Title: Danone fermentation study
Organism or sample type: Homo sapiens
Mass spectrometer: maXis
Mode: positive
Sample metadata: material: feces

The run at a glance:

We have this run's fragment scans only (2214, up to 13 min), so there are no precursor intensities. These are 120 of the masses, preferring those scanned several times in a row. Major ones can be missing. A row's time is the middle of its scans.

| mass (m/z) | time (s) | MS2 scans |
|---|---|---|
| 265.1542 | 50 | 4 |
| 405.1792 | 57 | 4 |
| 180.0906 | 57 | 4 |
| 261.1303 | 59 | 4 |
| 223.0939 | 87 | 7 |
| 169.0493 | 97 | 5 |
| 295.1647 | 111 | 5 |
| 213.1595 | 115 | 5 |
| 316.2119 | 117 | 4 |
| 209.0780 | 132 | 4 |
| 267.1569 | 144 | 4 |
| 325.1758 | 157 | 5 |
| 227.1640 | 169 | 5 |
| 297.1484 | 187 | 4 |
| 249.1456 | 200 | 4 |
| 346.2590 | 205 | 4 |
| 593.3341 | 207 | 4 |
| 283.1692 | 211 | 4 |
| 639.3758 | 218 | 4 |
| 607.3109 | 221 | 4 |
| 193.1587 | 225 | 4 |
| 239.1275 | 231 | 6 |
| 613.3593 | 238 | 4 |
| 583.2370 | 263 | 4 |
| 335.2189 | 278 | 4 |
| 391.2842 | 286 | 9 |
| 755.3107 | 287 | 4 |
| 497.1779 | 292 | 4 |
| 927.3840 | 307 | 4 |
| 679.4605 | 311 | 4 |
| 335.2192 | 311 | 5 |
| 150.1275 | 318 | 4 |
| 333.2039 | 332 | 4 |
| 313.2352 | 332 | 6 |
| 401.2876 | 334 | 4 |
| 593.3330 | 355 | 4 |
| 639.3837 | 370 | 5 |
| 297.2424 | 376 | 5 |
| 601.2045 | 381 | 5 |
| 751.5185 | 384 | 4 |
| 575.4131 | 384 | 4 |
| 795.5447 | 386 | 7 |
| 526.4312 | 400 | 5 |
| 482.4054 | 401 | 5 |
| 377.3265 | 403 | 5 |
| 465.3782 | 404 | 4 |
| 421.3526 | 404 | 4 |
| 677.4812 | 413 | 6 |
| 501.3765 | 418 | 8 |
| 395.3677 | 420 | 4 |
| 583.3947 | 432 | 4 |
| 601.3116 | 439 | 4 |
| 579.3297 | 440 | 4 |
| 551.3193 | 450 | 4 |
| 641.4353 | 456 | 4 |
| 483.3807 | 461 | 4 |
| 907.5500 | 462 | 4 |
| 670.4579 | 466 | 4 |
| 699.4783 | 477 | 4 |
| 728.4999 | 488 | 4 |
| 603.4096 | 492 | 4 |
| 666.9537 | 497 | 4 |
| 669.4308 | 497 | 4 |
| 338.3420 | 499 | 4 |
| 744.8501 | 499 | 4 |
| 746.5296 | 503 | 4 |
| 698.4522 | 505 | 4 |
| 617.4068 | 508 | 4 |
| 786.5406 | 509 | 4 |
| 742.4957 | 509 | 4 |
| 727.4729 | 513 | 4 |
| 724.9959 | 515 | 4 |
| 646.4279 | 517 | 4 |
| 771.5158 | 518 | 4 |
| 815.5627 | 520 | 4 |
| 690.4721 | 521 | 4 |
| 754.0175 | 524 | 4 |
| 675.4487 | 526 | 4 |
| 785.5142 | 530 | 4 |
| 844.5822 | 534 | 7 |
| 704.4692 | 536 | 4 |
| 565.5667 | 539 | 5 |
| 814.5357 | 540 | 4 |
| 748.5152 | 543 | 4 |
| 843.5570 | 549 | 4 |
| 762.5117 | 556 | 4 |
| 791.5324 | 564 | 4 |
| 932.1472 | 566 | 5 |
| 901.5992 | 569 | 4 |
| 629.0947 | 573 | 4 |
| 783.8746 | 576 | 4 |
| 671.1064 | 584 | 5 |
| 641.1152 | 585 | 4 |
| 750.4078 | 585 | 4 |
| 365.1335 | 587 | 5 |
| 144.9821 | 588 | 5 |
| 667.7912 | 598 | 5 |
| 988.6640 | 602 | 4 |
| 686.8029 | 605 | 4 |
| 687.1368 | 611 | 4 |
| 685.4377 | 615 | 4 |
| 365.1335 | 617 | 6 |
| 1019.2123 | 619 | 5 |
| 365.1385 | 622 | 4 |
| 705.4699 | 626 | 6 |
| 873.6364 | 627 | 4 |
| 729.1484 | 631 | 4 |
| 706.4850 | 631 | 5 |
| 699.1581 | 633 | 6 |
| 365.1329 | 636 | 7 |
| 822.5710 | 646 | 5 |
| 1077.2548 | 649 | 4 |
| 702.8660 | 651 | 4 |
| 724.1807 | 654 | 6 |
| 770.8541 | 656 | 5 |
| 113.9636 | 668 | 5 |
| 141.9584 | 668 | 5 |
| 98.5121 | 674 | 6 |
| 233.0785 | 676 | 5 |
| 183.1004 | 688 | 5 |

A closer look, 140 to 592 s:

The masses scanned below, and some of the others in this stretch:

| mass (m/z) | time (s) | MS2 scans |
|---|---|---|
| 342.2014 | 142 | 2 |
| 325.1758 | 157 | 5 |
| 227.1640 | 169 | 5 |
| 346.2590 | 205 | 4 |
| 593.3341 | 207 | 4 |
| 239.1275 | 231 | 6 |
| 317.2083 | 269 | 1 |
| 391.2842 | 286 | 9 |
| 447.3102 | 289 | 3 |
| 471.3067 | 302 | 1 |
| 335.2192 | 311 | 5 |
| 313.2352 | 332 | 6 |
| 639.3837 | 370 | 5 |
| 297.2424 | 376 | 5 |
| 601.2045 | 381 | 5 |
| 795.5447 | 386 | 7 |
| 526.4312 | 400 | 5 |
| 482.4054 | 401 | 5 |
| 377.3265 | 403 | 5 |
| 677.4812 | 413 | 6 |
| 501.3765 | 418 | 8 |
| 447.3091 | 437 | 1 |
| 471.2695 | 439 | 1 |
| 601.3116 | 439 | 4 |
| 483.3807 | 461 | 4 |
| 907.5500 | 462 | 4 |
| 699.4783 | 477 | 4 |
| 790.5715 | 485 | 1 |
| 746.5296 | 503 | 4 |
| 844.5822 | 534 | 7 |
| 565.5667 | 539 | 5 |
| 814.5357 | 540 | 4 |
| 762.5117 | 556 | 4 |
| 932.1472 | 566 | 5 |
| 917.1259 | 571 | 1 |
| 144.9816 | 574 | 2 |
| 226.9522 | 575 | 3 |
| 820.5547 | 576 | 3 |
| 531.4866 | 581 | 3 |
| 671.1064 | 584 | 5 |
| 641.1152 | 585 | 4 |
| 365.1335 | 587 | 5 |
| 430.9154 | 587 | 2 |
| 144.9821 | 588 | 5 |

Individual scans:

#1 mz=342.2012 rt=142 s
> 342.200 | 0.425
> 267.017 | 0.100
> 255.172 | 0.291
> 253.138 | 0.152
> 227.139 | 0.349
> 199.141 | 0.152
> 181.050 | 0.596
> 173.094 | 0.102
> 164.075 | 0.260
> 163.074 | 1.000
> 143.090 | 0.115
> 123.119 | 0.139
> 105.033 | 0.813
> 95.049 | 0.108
Unknown.

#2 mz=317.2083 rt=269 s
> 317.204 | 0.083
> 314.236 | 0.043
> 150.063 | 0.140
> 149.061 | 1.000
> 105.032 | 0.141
Best ion formula, uncertain: C18H30NaO3+. This ion alone may not settle the call.

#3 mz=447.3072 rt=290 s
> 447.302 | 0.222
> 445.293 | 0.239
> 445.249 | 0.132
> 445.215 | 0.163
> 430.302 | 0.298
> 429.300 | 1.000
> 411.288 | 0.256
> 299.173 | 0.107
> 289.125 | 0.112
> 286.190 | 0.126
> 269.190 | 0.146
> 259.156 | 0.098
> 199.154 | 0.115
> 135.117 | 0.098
C27H43O5+; most likely C27H42O5 as [M+H]+. No structure assigned. This scan alone may not settle the call. Confidence 0.78.
Peak formulas, by exact mass:
135.117 C10H15+
269.190 C19H25O+
411.288 C27H39O3+ (2 H2O lost)
429.300 C27H41O4+ (H2O lost)
Chance of each structure for C27H42O5 [M+H]+:
CC(CCC(=O)O)C1CCC2(C)C3C(=O)CC4C(C)(C)C(O)CCC4(C)C3C(=O)CC12C (0.31)
CC1CCC2(OC1)OC1CC3C4CCC5CC(O)CCC5(C)C4C(=O)C(O)C3(C)C1C2C (0.07)
not listed (0.62)

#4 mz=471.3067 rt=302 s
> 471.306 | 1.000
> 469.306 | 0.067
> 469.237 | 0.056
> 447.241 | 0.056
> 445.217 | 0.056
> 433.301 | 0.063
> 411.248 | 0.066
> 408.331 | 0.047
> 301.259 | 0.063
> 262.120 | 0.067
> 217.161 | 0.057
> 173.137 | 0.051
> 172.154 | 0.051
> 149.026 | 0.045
Best ion formula, uncertain: C27H44NaO5+. This ion alone may not settle the call.

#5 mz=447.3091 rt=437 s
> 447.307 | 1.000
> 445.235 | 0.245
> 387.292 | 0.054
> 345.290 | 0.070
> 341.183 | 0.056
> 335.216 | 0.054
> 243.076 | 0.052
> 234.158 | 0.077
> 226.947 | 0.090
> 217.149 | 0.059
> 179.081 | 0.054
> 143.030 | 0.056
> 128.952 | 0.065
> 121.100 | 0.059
By mass alone: 121.100 C9H13+.

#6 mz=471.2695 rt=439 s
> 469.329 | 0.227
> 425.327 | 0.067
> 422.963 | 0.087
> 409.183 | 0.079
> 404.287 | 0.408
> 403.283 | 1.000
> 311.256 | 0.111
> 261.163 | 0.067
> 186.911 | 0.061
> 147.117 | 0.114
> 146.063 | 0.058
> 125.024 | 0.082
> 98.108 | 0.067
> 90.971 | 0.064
By mass alone: 147.117 C11H15+, 125.024 C6H5O3+.

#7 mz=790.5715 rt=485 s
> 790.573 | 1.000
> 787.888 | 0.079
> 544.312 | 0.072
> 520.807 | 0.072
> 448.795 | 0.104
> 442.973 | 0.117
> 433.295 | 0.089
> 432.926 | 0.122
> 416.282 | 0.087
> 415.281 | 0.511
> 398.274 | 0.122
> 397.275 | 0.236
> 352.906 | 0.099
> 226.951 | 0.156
Best ion formula, uncertain: C48H78NaO7+. The selected precursor is its M+1 isotope peak.

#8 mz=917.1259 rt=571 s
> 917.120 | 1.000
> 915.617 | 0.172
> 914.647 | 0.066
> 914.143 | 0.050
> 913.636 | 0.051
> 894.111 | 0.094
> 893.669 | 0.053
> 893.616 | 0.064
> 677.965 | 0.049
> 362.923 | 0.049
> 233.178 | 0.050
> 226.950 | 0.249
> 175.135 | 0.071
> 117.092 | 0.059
By mass alone: 117.092 C6H13O2+.

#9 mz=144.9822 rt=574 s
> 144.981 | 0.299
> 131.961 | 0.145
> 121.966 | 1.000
Reads as inorganic or metal-containing ion. Confidence 0.80.

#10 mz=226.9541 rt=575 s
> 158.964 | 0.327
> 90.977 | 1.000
Reads as salt cluster ion. Confidence 0.97.

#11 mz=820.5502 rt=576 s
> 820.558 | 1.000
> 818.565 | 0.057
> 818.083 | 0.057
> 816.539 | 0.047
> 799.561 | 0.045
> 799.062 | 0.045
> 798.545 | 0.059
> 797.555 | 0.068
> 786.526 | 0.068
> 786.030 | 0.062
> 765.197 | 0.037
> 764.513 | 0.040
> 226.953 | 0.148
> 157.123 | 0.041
By mass alone: 157.123 C9H17O2+.

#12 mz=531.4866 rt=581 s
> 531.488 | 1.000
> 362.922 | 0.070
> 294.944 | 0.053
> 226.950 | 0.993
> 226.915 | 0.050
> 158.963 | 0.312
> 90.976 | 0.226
The ion is C32H64N2NaO2+. This ion alone may not settle the call. Some main peaks are unassigned, so the spectrum may be mixed.

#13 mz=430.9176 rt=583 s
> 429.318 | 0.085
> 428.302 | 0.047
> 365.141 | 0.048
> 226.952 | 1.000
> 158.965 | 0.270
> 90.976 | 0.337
Reads as salt cluster ion. Confidence 0.80.

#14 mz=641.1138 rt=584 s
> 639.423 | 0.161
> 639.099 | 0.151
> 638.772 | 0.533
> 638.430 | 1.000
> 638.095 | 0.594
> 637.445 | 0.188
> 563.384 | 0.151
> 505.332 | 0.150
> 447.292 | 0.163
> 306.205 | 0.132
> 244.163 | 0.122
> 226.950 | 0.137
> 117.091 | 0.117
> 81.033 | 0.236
Best ion formula, uncertain: C30H25O16+. This scan alone may not settle the call. Some main peaks are unassigned, so the spectrum may be mixed.

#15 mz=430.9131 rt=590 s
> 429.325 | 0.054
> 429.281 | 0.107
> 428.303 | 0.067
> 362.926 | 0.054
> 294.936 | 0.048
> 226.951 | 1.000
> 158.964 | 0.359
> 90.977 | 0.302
Reads as salt cluster ion. Confidence 0.80.

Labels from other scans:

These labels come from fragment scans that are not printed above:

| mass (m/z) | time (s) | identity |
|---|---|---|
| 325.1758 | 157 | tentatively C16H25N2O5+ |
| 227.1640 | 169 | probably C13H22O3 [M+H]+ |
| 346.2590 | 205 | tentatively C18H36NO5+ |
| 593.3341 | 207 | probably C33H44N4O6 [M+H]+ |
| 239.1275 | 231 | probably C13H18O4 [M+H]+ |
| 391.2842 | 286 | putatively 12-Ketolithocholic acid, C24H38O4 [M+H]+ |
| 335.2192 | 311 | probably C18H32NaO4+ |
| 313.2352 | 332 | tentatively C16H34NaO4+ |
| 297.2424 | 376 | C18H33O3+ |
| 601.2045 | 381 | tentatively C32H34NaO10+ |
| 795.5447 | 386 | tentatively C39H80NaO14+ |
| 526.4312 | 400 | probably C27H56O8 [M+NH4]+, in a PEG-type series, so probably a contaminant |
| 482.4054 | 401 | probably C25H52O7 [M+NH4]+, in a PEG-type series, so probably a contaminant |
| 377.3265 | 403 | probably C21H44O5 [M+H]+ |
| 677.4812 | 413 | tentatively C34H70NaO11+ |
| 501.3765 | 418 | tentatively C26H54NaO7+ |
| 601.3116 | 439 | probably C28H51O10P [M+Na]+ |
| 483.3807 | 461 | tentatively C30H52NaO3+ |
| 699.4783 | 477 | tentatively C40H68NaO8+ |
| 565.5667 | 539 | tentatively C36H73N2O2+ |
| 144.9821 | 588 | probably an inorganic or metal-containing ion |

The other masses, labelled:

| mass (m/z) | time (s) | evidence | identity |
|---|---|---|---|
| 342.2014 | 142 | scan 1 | not assigned |
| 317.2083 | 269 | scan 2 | tentatively C18H30NaO3+ |
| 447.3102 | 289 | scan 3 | probably C27H42O5 [M+H]+ |
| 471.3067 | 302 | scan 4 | tentatively C27H44NaO5+ |
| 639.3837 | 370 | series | likely a PEG-type polymer or detergent, in a series 44.026 Da apart in neutral mass |
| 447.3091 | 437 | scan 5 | not assigned |
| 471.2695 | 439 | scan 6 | not assigned |
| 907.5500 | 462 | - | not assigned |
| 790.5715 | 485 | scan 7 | perhaps an isotope peak of C48H78NaO7+ |
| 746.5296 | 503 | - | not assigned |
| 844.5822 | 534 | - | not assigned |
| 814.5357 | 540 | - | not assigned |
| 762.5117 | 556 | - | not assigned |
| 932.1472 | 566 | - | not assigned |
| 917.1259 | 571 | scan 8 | not assigned |
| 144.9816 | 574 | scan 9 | probably an inorganic or metal-containing ion |
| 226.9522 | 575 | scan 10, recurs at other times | probably a salt cluster ion (perhaps background, or a peak's tail) |
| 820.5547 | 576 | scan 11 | not assigned |
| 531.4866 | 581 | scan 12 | probably C32H64N2NaO2+ (the spectrum may be mixed) |
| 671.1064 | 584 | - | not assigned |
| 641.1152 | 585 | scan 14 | tentatively C30H25O16+ (the spectrum may be mixed) |
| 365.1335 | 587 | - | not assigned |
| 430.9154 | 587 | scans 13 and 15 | probably a salt cluster ion |